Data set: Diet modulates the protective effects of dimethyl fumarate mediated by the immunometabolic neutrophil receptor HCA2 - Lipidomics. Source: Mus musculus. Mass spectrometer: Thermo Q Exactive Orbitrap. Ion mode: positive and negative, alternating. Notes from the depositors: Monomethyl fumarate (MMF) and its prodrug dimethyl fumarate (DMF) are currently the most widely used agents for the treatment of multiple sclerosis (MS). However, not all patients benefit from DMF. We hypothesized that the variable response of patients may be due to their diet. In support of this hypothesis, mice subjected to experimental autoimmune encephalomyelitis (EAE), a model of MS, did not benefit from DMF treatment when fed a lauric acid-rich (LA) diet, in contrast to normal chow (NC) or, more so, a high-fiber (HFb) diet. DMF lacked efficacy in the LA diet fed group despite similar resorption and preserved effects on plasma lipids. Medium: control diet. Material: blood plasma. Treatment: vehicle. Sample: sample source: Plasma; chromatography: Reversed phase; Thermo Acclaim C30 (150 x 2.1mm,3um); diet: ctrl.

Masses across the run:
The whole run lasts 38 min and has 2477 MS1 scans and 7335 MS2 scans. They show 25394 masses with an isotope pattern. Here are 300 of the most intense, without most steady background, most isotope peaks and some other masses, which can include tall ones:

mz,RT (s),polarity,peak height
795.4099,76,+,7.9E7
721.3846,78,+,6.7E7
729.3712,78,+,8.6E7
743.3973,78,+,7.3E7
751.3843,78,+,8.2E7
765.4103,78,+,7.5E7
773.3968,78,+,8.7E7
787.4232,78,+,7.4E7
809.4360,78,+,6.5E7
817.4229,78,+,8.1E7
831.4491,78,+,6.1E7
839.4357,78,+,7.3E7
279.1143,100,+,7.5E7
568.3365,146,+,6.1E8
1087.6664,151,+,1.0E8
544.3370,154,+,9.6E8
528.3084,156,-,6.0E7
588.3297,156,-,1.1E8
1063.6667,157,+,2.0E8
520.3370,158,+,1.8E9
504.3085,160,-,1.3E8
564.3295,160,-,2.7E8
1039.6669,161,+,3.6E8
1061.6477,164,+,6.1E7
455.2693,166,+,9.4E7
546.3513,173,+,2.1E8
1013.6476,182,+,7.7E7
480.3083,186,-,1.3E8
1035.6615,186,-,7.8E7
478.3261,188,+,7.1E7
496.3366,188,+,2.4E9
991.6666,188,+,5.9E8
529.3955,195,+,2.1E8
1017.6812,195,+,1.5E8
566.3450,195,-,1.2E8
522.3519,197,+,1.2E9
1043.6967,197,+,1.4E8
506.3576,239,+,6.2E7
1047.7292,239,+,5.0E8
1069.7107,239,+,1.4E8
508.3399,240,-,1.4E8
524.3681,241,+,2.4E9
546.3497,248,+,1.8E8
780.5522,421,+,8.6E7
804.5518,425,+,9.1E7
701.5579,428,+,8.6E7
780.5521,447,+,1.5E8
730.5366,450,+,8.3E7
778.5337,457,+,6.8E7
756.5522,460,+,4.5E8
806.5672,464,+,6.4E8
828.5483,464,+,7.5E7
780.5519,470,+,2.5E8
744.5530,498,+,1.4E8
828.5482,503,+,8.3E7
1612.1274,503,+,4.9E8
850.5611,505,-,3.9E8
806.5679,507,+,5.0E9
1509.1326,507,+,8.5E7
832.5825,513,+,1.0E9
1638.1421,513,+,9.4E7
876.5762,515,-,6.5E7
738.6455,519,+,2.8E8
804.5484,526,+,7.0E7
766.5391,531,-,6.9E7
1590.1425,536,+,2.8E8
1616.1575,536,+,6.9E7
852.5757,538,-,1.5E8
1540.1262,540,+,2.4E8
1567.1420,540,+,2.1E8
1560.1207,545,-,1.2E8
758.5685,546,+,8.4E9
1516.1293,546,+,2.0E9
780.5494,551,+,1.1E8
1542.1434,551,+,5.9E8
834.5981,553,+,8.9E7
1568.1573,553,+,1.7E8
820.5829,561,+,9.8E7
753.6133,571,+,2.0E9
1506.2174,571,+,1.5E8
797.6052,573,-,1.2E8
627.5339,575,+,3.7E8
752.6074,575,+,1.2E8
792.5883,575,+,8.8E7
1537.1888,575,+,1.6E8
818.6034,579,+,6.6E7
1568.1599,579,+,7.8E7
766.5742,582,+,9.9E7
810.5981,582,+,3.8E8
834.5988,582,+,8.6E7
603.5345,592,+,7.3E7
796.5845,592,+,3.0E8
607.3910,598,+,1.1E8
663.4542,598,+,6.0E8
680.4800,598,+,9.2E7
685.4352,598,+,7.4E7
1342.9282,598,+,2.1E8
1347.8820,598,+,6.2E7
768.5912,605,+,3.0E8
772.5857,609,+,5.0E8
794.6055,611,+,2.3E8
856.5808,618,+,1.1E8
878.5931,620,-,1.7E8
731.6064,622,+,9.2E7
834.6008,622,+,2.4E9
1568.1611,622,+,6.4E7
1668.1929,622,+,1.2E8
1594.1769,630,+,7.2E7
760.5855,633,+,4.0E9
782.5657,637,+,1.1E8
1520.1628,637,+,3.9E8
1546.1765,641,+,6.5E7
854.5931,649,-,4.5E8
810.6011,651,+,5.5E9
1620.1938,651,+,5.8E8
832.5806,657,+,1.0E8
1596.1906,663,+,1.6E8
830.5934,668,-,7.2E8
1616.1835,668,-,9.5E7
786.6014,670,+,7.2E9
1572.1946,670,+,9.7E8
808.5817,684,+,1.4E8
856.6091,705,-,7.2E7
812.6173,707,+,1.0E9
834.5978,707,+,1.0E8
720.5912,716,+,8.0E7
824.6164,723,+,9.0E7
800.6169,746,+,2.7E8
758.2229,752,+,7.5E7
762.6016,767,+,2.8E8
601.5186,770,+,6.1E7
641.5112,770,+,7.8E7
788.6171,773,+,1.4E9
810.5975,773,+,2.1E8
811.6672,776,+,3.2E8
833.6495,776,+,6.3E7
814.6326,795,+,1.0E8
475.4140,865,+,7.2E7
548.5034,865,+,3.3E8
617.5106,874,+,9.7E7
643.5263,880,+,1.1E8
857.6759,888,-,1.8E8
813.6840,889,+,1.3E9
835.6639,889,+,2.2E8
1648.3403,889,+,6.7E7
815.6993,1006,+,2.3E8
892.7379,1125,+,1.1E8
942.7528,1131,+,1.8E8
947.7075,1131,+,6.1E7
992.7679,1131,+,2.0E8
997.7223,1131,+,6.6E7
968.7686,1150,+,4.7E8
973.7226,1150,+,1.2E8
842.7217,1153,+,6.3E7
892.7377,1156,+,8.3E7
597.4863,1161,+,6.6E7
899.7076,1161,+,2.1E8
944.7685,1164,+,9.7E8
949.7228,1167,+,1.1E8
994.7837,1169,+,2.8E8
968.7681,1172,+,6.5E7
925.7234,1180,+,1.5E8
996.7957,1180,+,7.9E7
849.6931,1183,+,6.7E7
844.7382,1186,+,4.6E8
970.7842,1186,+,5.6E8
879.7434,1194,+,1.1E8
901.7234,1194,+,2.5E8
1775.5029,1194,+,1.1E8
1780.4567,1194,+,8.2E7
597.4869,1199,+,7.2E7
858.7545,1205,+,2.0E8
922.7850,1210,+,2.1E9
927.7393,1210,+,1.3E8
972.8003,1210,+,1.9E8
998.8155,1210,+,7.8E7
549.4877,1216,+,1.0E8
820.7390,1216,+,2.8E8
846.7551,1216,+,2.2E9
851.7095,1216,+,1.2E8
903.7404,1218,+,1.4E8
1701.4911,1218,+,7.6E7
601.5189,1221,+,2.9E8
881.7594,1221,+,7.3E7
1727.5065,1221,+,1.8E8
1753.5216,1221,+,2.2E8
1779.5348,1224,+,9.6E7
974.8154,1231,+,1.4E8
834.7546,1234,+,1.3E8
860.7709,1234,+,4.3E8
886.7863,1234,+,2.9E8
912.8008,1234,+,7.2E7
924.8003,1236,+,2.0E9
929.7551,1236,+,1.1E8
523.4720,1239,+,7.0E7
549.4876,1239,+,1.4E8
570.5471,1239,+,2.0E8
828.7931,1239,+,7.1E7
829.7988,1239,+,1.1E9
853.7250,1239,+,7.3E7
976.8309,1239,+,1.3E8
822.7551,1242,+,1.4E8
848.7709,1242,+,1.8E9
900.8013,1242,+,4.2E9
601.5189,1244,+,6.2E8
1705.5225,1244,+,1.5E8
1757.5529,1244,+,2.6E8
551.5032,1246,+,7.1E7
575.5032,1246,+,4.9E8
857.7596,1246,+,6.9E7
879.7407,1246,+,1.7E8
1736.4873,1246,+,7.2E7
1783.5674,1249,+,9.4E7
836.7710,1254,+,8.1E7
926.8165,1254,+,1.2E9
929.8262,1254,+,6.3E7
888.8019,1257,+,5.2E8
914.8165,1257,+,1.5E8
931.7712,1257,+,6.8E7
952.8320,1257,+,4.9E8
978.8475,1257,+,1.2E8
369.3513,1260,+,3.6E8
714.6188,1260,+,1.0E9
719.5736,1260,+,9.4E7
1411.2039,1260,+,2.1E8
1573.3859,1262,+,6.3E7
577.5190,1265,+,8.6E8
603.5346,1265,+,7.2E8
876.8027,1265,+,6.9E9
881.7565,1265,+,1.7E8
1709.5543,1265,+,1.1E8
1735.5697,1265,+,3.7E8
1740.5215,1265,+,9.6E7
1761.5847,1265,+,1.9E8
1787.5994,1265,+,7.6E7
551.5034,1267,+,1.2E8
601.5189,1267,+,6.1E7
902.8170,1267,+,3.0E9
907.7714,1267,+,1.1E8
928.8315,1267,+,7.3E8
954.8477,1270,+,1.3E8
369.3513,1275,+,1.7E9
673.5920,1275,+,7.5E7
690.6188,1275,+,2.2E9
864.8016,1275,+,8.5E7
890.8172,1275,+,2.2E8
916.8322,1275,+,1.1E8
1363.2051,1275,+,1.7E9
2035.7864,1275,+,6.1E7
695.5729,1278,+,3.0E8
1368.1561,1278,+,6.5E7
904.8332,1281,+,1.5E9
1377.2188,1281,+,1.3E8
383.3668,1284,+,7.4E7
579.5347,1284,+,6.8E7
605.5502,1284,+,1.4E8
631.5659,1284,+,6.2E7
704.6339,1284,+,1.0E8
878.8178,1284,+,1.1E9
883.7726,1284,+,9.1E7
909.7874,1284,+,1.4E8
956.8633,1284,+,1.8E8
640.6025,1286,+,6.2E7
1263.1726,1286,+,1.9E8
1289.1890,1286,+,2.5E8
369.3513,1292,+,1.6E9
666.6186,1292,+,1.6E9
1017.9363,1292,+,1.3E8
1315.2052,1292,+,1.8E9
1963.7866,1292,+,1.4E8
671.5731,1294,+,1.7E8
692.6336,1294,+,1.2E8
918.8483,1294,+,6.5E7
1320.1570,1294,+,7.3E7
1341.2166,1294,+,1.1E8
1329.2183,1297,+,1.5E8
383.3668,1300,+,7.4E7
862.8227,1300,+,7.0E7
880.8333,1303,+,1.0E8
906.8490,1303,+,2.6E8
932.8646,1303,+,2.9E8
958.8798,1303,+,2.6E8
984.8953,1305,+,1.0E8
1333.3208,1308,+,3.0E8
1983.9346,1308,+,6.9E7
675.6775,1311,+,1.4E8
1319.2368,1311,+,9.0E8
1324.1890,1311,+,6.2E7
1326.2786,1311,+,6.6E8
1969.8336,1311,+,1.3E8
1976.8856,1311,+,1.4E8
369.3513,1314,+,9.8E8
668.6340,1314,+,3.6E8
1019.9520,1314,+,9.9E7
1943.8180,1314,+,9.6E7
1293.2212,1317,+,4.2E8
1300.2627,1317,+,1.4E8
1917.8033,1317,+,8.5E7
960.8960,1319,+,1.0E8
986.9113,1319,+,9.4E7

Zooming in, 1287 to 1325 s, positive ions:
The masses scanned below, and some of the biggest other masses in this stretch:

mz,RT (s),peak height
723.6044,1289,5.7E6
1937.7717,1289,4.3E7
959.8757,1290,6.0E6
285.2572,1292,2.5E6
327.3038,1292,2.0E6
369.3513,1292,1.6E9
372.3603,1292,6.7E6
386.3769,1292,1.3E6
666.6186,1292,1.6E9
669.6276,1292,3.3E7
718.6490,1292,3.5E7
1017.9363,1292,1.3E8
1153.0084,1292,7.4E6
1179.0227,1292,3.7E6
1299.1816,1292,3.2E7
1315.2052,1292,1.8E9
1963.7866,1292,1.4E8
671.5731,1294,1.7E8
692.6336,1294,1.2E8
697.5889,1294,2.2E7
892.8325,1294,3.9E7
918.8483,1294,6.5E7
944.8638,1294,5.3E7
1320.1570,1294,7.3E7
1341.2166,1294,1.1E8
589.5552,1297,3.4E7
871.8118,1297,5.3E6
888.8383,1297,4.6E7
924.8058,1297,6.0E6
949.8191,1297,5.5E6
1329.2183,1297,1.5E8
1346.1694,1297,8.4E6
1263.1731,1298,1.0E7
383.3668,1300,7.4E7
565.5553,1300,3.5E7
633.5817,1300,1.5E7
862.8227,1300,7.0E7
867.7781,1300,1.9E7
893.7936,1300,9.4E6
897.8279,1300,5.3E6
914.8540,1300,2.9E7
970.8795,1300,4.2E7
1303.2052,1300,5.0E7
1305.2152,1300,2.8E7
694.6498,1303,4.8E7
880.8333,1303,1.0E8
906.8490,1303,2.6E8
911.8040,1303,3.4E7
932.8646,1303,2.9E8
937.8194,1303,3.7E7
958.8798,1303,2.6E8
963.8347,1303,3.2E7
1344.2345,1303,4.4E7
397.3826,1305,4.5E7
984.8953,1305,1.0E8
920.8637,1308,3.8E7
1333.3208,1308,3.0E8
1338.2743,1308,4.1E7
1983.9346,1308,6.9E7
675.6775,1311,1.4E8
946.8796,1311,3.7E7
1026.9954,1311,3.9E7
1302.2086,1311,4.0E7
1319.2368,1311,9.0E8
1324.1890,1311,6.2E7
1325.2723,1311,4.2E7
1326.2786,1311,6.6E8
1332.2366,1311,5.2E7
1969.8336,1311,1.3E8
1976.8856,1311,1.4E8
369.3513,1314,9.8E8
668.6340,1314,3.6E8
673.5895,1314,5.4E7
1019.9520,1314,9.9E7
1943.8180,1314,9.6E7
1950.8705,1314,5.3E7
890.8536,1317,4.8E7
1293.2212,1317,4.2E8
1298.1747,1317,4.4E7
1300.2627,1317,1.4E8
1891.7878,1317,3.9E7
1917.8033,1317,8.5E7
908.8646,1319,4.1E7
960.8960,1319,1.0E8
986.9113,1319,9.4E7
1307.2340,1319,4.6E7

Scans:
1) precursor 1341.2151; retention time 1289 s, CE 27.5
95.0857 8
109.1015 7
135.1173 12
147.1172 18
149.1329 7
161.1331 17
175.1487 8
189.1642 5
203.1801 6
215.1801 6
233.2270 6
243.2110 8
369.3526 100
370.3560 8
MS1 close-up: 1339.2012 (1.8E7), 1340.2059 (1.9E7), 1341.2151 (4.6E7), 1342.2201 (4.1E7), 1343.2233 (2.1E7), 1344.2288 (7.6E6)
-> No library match. No formula scored well. By mass alone: 161.1331 C12H17+, 149.1329 C11H17+, 147.1172 C11H15+, 135.1173 C10H15+, 109.1015 C8H13+, 95.0857 C7H11+.

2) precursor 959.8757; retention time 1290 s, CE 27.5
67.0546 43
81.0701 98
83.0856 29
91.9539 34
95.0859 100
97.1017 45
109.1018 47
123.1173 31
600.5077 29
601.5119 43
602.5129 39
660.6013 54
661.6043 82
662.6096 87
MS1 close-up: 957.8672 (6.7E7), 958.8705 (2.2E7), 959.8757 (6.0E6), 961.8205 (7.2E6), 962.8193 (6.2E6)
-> Best ion formula, uncertain: C60H115N2O6+. This ion alone may not settle the call. Estimated probability 0.51.
Annotated peaks:
  67.0546 = C5H7+
  81.0701 = C6H9+
  83.0856 = C6H11+
  95.0859 = C7H11+
  97.1017 = C7H13+
  109.1018 = C8H13+
  123.1173 = C9H15+
  601.5119 = C38H67NO4+•
  602.5129 = C38H68NO4+
  661.6043 = C42H79NO4+•
  662.6096 = C42H80NO4+

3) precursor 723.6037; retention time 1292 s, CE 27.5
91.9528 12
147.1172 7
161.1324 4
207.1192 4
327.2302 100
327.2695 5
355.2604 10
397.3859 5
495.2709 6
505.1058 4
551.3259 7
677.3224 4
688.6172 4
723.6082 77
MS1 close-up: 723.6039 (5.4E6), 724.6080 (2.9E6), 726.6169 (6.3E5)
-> [M+Na]+ of C49H80O2; probably SE 29:1/20:4, CCC=CCC=CCC=CCC=CCCCCCCC(=O)OC1CCC2(C)C(=CCC3C2CCC2(C)C(C(C)CCC(CC)C(C)C)CCC32)C1 or a near isomer. Estimated probability 0.72.
Annotated peaks:
  147.1172 = C11H15+
  161.1324 = C12H17+
  327.2302 = C20H32NaO2+
  355.2604 = C22H36NaO2+
  397.3859 = C29H49+
  723.6082 = C49H80NaO2+ (precursor)

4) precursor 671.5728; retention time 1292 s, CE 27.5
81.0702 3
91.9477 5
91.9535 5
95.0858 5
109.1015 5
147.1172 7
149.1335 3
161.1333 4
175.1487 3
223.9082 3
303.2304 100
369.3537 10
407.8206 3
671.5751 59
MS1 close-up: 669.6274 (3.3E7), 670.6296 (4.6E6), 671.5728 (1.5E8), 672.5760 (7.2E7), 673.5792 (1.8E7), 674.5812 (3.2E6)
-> Tentatively the lipid CE 18:2 (C45H76O2, [M+Na]+). Estimated probability 0.56.
Annotated peaks:
  95.0858 = C7H11+
  109.1015 = C8H13+
  147.1172 = C11H15+
  161.1333 = C12H17+
  303.2304 = C18H32NaO2+
  369.3537 = C27H45+
  671.5751 = C45H76NaO2+ (precursor)

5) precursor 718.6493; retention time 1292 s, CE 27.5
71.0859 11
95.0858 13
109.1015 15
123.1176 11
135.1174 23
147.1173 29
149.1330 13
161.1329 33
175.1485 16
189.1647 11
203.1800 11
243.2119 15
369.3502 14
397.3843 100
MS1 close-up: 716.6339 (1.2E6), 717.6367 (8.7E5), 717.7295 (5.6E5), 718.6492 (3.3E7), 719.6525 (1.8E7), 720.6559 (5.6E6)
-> Elutes with scan 3, and together they fit one molecule, C49H80O2, as [M+Na]+ there and [M+NH4]+ here. [M+NH4]+ of C49H80O2; probably SE 29:1/20:4, CCC=CCC=CCC=CCC=CCCCCCCC(=O)OC1CCC2(C)C(=CCC3C2CCC2(C)C(C(C)CCC(CC)C(C)C)CCC32)C1 or a near isomer. Estimated probability 0.79. Likely class: Steroids and steroid derivatives.
Annotated peaks:
  71.0859 = C5H11+
  95.0858 = C7H11+
  109.1015 = C8H13+
  123.1176 = C9H15+
  135.1174 = C10H15+
  147.1173 = C11H15+
  149.1330 = C11H17+
  161.1329 = C12H17+
  175.1485 = C13H19+
  189.1647 = C14H21+
  203.1800 = C15H23+
  243.2119 = C18H27+
  369.3502 = C27H45+
  397.3843 = C29H49+
Chance of each structure for C49H80O2 [M+NH4]+:
  SE 29:1/20:4, CCC=CCC=CCC=CCC=CCCCCCCC(=O)OC1CCC2(C)C(=CCC3C2CCC2(C)C(C(C)CCC(CC)C(C)C)CCC32)C1 44%
  CCCCCC=CC=CC=CC=CCCCCCCCC(=O)OC1CCC2(C)C(=CCC3C2CCC2(C)C(C(C)CCC(C)C(C)C)CCC32)C1 6%
  CCCCCCCCCC=CC=CC=CC=CC=CC(=O)OCCC(CCC(C)C1CCC2C3CCC4CCCCC4(C)C3CCC12C)C(C)C 3%
  none of these 47%

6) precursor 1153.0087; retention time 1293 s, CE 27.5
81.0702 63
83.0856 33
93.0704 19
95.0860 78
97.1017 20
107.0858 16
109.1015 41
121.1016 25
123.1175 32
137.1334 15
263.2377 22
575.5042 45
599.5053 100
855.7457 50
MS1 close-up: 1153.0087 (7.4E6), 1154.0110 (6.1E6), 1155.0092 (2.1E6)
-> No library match. No formula scored well. By mass alone: 137.1334 C10H17+, 123.1175 C9H15+, 121.1016 C9H13+, 109.1015 C8H13+, 107.0858 C8H11+, 97.1017 C7H13+, 95.0860 C7H11+, 93.0704 C7H9+, 83.0856 C6H11+, 81.0702 C6H9+.

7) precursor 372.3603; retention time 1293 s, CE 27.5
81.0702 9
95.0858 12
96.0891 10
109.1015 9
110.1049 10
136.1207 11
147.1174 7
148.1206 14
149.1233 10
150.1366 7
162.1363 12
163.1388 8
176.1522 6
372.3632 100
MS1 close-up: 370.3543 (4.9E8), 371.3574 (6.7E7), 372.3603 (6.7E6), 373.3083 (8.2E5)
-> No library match. No formula scored well. By mass alone: 147.1174 C11H15+, 109.1015 C8H13+, 95.0858 C7H11+, 81.0702 C6H9+.

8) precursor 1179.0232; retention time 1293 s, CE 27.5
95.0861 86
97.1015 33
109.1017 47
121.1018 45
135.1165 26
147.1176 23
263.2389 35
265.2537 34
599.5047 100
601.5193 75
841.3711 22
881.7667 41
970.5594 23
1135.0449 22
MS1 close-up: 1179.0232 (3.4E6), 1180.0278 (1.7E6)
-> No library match. No formula scored well. By mass alone: 147.1176 C11H15+, 121.1018 C9H13+, 109.1017 C8H13+, 97.1015 C7H13+, 95.0861 C7H11+.

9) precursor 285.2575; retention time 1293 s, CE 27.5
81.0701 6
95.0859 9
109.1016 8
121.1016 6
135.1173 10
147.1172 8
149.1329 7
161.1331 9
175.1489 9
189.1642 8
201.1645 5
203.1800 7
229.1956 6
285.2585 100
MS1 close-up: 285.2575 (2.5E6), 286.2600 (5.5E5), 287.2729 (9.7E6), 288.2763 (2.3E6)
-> Ion formula C21H33+; adduct and structure open. Estimated probability 1.00. Likely class: Steroids and steroid derivatives.
Annotated peaks:
  81.0701 = C6H9+
  95.0859 = C7H11+ (loss of C14H22)
  109.1016 = C8H13+ (loss of C13H20)
  121.1016 = C9H13+ (loss of C12H20)
  135.1173 = C10H15+ (loss of C11H18)
  147.1172 = C11H15+ (loss of C10H18)
  149.1329 = C11H17+ (loss of C10H16)
  161.1331 = C12H17+ (loss of C9H16)
  175.1489 = C13H19+ (loss of C8H14)
  189.1642 = C14H21+ (loss of C7H12)
  201.1645 = C15H21+ (loss of C6H12)
  203.1800 = C15H23+ (loss of C6H10)
  229.1956 = C17H25+ (loss of C4H8)
  285.2585 = C21H33+ (precursor)
Chance of each structure:
  pregnanediol, CC(O)C1CCC2C3CCC4CC(O)CCC4(C)C3CCC12C as [M+H-2H2O]+ 45%
  5alpha-pregnene-3beta-ol, C=CC1CCC2C3CCC4CC(O)CCC4(C)C3CCC12C as [M+H-H2O]+ 4%
  none of these 51%

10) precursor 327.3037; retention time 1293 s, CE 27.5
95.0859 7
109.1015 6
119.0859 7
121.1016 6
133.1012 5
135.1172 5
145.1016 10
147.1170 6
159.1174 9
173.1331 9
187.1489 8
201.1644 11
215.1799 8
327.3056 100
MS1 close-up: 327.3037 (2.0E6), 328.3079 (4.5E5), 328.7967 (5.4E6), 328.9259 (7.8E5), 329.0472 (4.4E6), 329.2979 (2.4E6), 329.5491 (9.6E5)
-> Best ion formula, uncertain: C24H39+. Estimated probability 0.74.
Annotated peaks:
  95.0859 = C7H11+
  109.1015 = C8H13+
  119.0859 = C9H11+
  121.1016 = C9H13+
  133.1012 = C10H13+ (loss of C14H26)
  135.1172 = C10H15+ (loss of C14H24)
  145.1016 = C11H13+ (loss of C13H26)
  147.1170 = C11H15+ (loss of C13H24)
  159.1174 = C12H15+ (loss of C12H24)
  173.1331 = C13H17+ (loss of C11H22)
  187.1489 = C14H19+ (loss of C10H20)
  201.1644 = C15H21+ (loss of C9H18)
  215.1799 = C16H23+ (loss of C8H16)
  327.3056 = C24H39+ (precursor)

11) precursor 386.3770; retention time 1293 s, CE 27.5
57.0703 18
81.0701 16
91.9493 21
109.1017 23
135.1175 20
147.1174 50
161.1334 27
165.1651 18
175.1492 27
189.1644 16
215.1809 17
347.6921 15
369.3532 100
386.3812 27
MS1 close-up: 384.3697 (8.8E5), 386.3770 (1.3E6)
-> Ion formula C27H48N+; adduct and structure open. Estimated probability 1.00.
Annotated peaks:
  57.0703 = C4H9+
  81.0701 = C6H9+
  109.1017 = C8H13+
  135.1175 = C10H15+
  147.1174 = C11H15+
  161.1334 = C12H17+
  165.1651 = C12H21+
  175.1492 = C13H19+
  189.1644 = C14H21+ (loss of C13H27N)
  215.1809 = C16H23+ (loss of C11H25N)
  369.3532 = C27H45+ (loss of NH3)
  386.3812 = C27H48N+ (precursor)

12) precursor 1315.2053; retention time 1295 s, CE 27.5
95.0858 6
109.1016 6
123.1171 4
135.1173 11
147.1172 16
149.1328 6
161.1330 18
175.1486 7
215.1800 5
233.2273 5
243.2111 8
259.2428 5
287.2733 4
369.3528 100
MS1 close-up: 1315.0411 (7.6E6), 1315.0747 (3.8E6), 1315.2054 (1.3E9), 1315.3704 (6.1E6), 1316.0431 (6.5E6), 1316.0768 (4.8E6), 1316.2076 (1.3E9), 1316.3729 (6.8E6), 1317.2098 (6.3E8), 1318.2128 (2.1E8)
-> Lipid CE 18:2 (C45H76O2, [2M+NH4]+); chains and positions are not fixed. This ion alone may not settle the call. Estimated probability 0.91.
Annotated peaks:
  95.0858 = C7H11+
  109.1016 = C8H13+
  123.1171 = C9H15+
  135.1173 = C10H15+
  147.1172 = C11H15+
  149.1328 = C11H17+
  161.1330 = C12H17+
  175.1486 = C13H19+
  215.1800 = C16H23+
  233.2273 = C17H29+
  243.2111 = C18H27+
  259.2428 = C19H31+
  287.2733 = C21H35+
  369.3528 = C27H45+

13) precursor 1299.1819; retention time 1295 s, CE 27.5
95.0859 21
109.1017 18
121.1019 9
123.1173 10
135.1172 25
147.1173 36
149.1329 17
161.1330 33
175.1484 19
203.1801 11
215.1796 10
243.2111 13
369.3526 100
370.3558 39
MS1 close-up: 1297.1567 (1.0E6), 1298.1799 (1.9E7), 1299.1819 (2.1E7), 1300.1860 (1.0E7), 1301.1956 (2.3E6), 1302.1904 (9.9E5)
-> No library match. No formula scored well. By mass alone: 161.1330 C12H17+, 149.1329 C11H17+, 147.1173 C11H15+, 135.1172 C10H15+, 123.1173 C9H15+, 121.1019 C9H13+, 109.1017 C8H13+, 95.0859 C7H11+.

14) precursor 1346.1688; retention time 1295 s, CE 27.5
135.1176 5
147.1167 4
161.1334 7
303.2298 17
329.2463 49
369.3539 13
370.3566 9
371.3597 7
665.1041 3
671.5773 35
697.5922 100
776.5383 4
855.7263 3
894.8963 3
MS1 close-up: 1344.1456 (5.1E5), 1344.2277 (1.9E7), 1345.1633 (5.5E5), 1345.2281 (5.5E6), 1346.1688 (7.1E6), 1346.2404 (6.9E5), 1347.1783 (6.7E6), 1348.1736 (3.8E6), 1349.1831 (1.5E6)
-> Best ion formula, uncertain: C94H153O4+. This ion alone may not settle the call. Some main peaks are unassigned, so the spectrum may be mixed.

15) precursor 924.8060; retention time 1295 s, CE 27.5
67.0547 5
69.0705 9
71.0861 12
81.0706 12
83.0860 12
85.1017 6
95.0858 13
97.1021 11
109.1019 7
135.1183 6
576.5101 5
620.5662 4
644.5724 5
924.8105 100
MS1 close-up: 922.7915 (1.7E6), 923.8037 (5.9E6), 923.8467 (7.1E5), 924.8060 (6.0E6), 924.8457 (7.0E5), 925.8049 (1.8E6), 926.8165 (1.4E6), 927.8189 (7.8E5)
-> Best ion formula, uncertain: C59H106NO6+. The call may need more than this one scan. Estimated probability 0.66.
Annotated peaks:
  67.0547 = C5H7+
  69.0705 = C5H9+
  71.0861 = C5H11+
  81.0706 = C6H9+
  83.0860 = C6H11+
  85.1017 = C6H13+
  95.0858 = C7H11+
  97.1021 = C7H13+
  109.1019 = C8H13+
  135.1183 = C10H15+
  576.5101 = C37H68O4+•
  620.5662 = C39H74NO4+
  644.5724 = C42H76O4+•
  924.8105 = C59H106NO6+ (precursor)

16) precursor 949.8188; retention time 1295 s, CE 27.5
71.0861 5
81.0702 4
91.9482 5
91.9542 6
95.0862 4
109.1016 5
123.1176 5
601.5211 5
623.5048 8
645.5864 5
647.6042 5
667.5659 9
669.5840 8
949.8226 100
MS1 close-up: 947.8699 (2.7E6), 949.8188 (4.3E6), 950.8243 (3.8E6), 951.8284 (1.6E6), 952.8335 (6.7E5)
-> Best ion formula, uncertain: C60H110NaO6+.
Annotated peaks:
  71.0861 = C5H11+
  81.0702 = C6H9+
  95.0862 = C7H11+
  109.1016 = C8H13+
  123.1176 = C9H15+
  623.5048 = C39H68NaO4+
  647.6042 = C42H79O4+
  949.8226 = C60H110NaO6+ (precursor)

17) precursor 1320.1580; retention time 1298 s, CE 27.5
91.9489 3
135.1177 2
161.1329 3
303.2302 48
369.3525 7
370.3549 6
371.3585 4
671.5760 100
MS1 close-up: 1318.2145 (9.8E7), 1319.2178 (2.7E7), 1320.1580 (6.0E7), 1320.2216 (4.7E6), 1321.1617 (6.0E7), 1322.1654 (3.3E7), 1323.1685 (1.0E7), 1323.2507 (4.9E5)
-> Comes out with scan 12, and the two masses fit one molecule, C45H76O2, as [2M+NH4]+ there and [2M+Na]+ here. So this ion is probably C90H152NaO4+.

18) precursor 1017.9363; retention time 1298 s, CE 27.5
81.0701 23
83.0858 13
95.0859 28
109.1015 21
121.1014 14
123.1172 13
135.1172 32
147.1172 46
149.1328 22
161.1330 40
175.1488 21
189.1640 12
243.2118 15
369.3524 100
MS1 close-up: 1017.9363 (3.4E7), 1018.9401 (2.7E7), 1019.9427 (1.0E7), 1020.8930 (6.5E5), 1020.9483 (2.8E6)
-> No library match. No formula scored well. By mass alone: 161.1330 C12H17+, 149.1328 C11H17+, 147.1172 C11H15+, 135.1172 C10H15+, 123.1172 C9H15+, 121.1014 C9H13+, 109.1015 C8H13+, 95.0859 C7H11+, 83.0858 C6H11+, 81.0701 C6H9+.

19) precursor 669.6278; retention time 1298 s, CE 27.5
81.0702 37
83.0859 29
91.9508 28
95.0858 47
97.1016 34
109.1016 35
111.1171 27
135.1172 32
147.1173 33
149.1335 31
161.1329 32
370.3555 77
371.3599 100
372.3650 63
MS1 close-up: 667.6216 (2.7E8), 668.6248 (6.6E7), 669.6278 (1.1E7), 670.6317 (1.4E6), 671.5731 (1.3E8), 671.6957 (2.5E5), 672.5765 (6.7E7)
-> Best ion formula, uncertain: C44H81N2O2+. The call may need more than this one scan. Estimated probability 0.65.
Annotated peaks:
  81.0702 = C6H9+
  83.0859 = C6H11+
  95.0858 = C7H11+
  97.1016 = C7H13+
  109.1016 = C8H13+
  111.1171 = C8H15+
  135.1172 = C10H15+
  147.1173 = C11H15+
  149.1335 = C11H17+
  161.1329 = C12H17+
  372.3650 = C26H46N+
Chance of each structure for C44H80N2O2 [M+H]+:
  CCCCCCCCCCCCCCCCCC(=O)NCc1cccc(CNC(=O)CCCCCCCCCCCCCCCCC)c1 32%
  none of these 68%

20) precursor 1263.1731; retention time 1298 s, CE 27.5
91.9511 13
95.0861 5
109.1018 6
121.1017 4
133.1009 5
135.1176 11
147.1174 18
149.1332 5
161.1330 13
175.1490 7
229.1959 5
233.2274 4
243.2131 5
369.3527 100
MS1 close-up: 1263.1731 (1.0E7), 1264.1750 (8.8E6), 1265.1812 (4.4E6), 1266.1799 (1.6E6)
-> Likely the lipid CE 16:1 (C43H74O2, [2M+NH4]+). This ion alone may not settle the call. Estimated probability 0.89.
Annotated peaks:
  95.0861 = C7H11+
  109.1018 = C8H13+
  121.1017 = C9H13+
  133.1009 = C10H13+
  135.1176 = C10H15+
  147.1174 = C11H15+
  149.1332 = C11H17+
  161.1330 = C12H17+
  175.1490 = C13H19+
  229.1959 = C17H25+
  243.2131 = C18H27+
  369.3527 = C27H45+

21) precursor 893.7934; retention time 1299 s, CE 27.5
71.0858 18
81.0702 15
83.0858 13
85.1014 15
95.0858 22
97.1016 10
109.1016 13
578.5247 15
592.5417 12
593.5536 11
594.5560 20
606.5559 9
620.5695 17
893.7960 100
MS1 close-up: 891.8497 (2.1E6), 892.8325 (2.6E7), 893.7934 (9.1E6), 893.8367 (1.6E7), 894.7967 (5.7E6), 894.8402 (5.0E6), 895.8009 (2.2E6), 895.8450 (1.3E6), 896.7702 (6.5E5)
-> Best ion formula, uncertain: C57H106NaO5+. The spectrum may be mixed.
Annotated peaks:
  71.0858 = C5H11+
  81.0702 = C6H9+
  83.0858 = C6H11+
  85.1014 = C6H13+
  95.0858 = C7H11+
  97.1016 = C7H13+
  109.1016 = C8H13+
  893.7960 = C57H106NaO5+ (precursor)

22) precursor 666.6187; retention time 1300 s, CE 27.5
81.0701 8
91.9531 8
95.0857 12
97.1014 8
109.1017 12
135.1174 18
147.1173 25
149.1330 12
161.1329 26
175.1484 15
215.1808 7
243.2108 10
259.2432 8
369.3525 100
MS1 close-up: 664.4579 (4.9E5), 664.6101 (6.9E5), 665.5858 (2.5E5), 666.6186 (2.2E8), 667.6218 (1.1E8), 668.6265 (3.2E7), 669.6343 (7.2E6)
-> Appears at about the same time as scan 12, and together they fit one molecule, C45H76O2, as [2M+NH4]+ there and [M+NH4]+ here. [M+NH4]+ of CE 18:2, C45H76O2 (rule-based lipid annotation).
Annotated peaks:
  81.0701 = C6H9+
  95.0857 = C7H11+
  97.1014 = C7H13+
  109.1017 = C8H13+
  135.1174 = C10H15+
  147.1173 = C11H15+
  149.1330 = C11H17+
  161.1329 = C12H17+
  175.1484 = C13H19+
  215.1808 = C16H23+
  243.2108 = C18H27+
  259.2432 = C19H31+
  369.3525 = C27H45+

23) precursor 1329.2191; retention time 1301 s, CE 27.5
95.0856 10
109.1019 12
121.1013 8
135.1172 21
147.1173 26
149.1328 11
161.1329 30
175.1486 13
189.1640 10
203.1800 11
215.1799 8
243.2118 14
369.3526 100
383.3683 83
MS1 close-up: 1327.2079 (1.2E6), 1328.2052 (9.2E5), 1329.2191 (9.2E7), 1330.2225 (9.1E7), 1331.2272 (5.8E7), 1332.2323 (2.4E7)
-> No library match. No formula scored well. By mass alone: 161.1329 C12H17+, 149.1328 C11H17+, 147.1173 C11H15+, 135.1172 C10H15+, 121.1013 C9H13+, 109.1019 C8H13+, 95.0856 C7H11+.

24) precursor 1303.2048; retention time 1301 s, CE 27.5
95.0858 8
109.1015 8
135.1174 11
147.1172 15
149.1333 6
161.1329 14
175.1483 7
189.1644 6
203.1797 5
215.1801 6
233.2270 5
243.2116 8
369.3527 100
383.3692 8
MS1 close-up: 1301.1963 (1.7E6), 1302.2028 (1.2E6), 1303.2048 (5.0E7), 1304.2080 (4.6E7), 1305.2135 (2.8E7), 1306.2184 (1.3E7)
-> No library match. No formula scored well. By mass alone: 161.1329 C12H17+, 149.1333 C11H17+, 147.1172 C11H15+, 135.1174 C10H15+, 109.1015 C8H13+, 95.0858 C7H11+.

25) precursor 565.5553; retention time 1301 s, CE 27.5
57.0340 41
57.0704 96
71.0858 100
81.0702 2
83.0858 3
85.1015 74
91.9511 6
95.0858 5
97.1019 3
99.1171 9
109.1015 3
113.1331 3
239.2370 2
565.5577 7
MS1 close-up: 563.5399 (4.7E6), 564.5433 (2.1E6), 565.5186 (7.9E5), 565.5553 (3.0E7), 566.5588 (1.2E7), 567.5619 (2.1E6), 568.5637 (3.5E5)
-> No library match. Ranked ion formulas (unconfirmed): C37H73O3+ 0.83. The first would be C37H72O3 as [M+H]+. Under C37H73O3+: fragment formulas: 99.1171 C7H15+, 95.0858 C7H11+, 85.1015 C6H13+, 71.0858 C5H11+, 57.0704 C4H9+, 57.0340 C3H5O+.

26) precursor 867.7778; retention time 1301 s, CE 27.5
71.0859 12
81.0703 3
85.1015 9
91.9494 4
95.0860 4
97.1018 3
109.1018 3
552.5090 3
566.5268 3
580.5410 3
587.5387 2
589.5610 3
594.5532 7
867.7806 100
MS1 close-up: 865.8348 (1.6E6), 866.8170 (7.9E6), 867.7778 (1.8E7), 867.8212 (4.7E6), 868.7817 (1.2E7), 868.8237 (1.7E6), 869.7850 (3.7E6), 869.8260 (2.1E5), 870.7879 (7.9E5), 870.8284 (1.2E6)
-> Best ion formula, uncertain: C55H104NaO5+.
Annotated peaks:
  71.0859 = C5H11+
  81.0703 = C6H9+
  85.1015 = C6H13+
  95.0860 = C7H11+
  97.1018 = C7H13+
  109.1018 = C8H13+
  589.5610 = C39H73O3+
  867.7806 = C55H104NaO5+ (precursor)

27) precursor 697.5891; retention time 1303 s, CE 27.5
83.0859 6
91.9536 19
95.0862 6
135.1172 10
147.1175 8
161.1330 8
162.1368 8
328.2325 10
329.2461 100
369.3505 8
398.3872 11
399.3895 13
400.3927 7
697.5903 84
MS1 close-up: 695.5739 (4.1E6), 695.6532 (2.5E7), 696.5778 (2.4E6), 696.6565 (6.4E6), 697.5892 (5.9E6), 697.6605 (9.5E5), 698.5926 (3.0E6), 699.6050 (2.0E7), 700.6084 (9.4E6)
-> Tentatively the lipid CE 20:3 (C47H78O2, [M+Na]+). Estimated probability 0.52.
Annotated peaks:
  83.0859 = C6H11+
  95.0862 = C7H11+
  135.1172 = C10H15+
  147.1175 = C11H15+
  161.1330 = C12H17+
  697.5903 = C47H78NaO2+ (precursor)

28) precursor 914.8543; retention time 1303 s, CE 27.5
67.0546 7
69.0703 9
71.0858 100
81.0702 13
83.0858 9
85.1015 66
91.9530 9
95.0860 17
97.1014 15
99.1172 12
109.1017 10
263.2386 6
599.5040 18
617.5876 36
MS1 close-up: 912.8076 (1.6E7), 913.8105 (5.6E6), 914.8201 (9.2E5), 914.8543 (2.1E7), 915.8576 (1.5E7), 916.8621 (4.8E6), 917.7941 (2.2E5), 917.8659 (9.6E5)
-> Best ion formula, uncertain: C59H112NO5+.
Annotated peaks:
  67.0546 = C5H7+
  69.0703 = C5H9+
  71.0858 = C5H11+
  81.0702 = C6H9+
  83.0858 = C6H11+
  85.1015 = C6H13+
  95.0860 = C7H11+
  97.1014 = C7H13+
  99.1172 = C7H15+
  109.1017 = C8H13+
  263.2386 = C18H31O+
  617.5876 = C41H77O3+

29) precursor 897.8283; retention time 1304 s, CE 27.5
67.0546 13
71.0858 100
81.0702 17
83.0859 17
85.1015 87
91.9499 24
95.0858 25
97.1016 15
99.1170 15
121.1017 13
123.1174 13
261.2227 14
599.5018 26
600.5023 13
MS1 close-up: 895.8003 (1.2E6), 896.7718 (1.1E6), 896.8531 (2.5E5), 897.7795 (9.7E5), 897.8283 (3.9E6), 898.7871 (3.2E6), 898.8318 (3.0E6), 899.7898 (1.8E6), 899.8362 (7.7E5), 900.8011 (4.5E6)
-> Best ion formula, uncertain: C59H109O5+.
Annotated peaks:
  67.0546 = C5H7+
  71.0858 = C5H11+
  81.0702 = C6H9+
  83.0859 = C6H11+
  85.1015 = C6H13+
  95.0858 = C7H11+
  97.1016 = C7H13+
  99.1170 = C7H15+
  121.1017 = C9H13+
  123.1174 = C9H15+
  261.2227 = C18H29O+
  599.5018 = C39H67O4+

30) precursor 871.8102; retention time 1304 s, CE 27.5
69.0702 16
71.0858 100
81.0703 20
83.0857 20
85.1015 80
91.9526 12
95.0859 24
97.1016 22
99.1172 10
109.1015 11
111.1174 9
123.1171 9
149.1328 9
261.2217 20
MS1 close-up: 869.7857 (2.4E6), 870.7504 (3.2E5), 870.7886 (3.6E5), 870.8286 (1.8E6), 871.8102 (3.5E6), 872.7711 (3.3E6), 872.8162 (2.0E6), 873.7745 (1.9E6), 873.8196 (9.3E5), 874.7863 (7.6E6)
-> Comes out with scan 21, and the two masses fit one molecule, C57H106O5, as [M+Na]+ there and [M+H]+ here. From this scan alone: Best ion formula, uncertain: C55H108NaO5+. Estimated probability 0.50.
Annotated peaks:
  69.0702 = C5H9+
  71.0858 = C5H11+
  81.0703 = C6H9+
  83.0857 = C6H11+
  85.1015 = C6H13+
  95.0859 = C7H11+
  97.1016 = C7H13+
  99.1172 = C7H15+
  109.1015 = C8H13+
  111.1174 = C8H15+
  123.1171 = C9H15+
  149.1328 = C11H17+

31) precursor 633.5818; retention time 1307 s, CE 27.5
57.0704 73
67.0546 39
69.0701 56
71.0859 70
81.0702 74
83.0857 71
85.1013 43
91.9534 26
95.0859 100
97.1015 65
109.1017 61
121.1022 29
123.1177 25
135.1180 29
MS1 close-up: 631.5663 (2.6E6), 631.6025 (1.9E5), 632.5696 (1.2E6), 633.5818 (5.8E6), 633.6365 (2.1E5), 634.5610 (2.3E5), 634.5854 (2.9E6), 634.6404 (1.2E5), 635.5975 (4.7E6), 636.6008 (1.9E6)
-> Best ion formula, uncertain: C41H77O4+.
Annotated peaks:
  57.0704 = C4H9+
  67.0546 = C5H7+
  69.0701 = C5H9+
  71.0859 = C5H11+
  81.0702 = C6H9+
  83.0857 = C6H11+
  85.1013 = C6H13+
  95.0859 = C7H11+
  97.1015 = C7H13+
  109.1017 = C8H13+
  121.1022 = C9H13+
  123.1177 = C9H15+
  135.1180 = C10H15+

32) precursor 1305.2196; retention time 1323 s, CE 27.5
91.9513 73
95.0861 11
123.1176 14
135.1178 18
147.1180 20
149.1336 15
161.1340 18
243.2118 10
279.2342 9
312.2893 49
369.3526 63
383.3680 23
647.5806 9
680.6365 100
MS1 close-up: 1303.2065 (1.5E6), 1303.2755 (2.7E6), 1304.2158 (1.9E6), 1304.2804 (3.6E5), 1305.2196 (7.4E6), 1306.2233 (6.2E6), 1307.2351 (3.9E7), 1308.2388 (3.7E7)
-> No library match. No formula scored well. By mass alone: 161.1340 C12H17+, 149.1336 C11H17+, 147.1180 C11H15+, 135.1178 C10H15+, 123.1176 C9H15+, 95.0861 C7H11+.

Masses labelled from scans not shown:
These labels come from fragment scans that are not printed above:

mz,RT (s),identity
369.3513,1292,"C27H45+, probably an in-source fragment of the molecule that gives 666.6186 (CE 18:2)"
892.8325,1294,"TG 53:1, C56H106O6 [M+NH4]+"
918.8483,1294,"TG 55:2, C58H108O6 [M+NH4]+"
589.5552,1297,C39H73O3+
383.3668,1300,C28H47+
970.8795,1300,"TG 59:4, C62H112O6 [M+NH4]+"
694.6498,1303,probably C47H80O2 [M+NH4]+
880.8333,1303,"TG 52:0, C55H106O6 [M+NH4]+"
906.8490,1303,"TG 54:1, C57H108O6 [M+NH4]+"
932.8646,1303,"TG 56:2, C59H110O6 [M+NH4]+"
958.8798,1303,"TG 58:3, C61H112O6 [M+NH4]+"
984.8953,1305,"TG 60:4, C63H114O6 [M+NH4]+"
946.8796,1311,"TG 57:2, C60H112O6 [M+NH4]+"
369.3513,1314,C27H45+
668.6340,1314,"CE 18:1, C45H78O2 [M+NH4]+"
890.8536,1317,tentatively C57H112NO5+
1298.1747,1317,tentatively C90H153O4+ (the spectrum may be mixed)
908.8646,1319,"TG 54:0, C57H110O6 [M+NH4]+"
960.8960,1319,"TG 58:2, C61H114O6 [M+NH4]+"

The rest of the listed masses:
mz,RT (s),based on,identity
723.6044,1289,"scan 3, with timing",probably [M+Na]+ of the molecule that gives 718.6490 (likely SE 29:1/20:4 or an isomer)
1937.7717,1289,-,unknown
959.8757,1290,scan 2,tentatively C60H115N2O6+
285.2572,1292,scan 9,C21H33+
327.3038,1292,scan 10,tentatively C24H39+
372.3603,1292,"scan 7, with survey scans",probably an isotope peak of 369.3513
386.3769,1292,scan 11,C27H48N+
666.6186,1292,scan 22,"CE 18:2, C45H76O2 [M+NH4]+"
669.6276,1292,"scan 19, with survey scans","probably an isotope peak of 666.6186, and not the ion that its scan alone suggests"
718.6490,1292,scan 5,"likely SE 29:1/20:4 or an isomer, C49H80O2 [M+NH4]+"
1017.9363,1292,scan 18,unknown
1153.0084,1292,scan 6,unknown
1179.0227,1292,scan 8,unknown
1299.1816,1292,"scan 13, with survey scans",probably an isotope peak of 1298.1797
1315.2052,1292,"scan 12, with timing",probably [2M+NH4]+ of the molecule that gives 666.6186 (CE 18:2)
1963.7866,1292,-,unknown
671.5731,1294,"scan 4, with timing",probably [M+Na]+ of the molecule that gives 666.6186 (CE 18:2)
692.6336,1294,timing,probably [M+NH4]+ of the molecule that gives 697.5889 (tentatively CE 20:3)
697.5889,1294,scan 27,"tentatively CE 20:3, C47H78O2 [M+Na]+"
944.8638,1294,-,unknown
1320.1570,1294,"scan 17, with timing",probably [2M+Na]+ of the molecule that gives 666.6186 (CE 18:2)
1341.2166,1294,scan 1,unknown
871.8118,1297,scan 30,tentatively C55H108NaO5+
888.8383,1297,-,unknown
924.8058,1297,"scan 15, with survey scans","probably an isotope peak of 923.8038, and not the ion that its scan alone suggests"
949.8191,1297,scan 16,tentatively C60H110NaO6+
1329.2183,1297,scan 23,unknown
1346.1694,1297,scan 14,tentatively C94H153O4+ (the spectrum may be mixed)
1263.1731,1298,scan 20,"likely CE 16:1, C43H74O2 [2M+NH4]+"
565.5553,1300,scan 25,unknown
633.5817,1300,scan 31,tentatively C41H77O4+
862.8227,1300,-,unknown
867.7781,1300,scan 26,tentatively C55H104NaO5+
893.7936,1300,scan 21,tentatively C57H106NaO5+ (the spectrum may be mixed)
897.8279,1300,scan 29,tentatively C59H109O5+
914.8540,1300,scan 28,tentatively C59H112NO5+
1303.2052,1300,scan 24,unknown
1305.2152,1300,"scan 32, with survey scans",probably an isotope peak of 1303.2052
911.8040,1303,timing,probably [M+Na]+ of the molecule that gives 906.8490 (TG 54:1)
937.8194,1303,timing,probably [M+Na]+ of the molecule that gives 932.8646 (TG 56:2)
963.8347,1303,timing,probably [M+Na]+ of the molecule that gives 958.8798 (TG 58:3)
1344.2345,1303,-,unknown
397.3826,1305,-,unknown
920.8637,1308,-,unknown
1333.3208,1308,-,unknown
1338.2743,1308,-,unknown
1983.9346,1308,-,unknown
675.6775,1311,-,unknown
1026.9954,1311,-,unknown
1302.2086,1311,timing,probably [2M+H]+ of the molecule that gives 668.6340 (CE 18:1)
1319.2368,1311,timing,probably [2M+NH4]+ of the molecule that gives 668.6340 (CE 18:1)
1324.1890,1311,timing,probably [2M+Na]+ of the molecule that gives 668.6340 (CE 18:1)
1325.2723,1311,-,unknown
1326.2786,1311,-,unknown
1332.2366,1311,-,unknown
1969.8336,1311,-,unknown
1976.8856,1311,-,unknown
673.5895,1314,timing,probably [M+Na]+ of the molecule that gives 668.6340 (CE 18:1)
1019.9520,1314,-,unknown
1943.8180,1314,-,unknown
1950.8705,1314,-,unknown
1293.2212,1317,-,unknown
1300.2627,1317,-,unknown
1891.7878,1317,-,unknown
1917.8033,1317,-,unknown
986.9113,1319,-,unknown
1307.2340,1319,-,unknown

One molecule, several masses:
- At 1292 s, 5 masses probably come from one molecule, CE 18:2 (C45H76O2): 666.6186 [M+NH4]+, 671.5731 [M+Na]+, 1320.1570 [2M+Na]+, 1315.2052 [2M+NH4]+ and 369.3513 fragment.
- At 1292 s, 2 masses probably come from one molecule, likely SE 29:1/20:4 or an isomer (C49H80O2): 718.6490 [M+NH4]+ and 723.6044 [M+Na]+.
- At 1294 s, 2 masses probably come from one molecule, tentatively CE 20:3 (C47H78O2): 697.5889 [M+Na]+ and 692.6336 [M+NH4]+.
- At 1303 s, 2 masses probably come from one molecule, TG 56:2 (C59H110O6): 932.8646 [M+NH4]+ and 937.8194 [M+Na]+.
- At 1303 s, 2 masses probably come from one molecule, TG 54:1 (C57H108O6): 906.8490 [M+NH4]+ and 911.8040 [M+Na]+.
- At 1303 s, 2 masses probably come from one molecule, TG 58:3 (C61H112O6): 958.8798 [M+NH4]+ and 963.8347 [M+Na]+.
- At 1314 s, 5 masses probably come from one molecule, CE 18:1 (C45H78O2): 668.6340 [M+NH4]+, 673.5895 [M+Na]+, 1302.2086 [2M+H]+, 1324.1890 [2M+Na]+ and 1319.2368 [2M+NH4]+.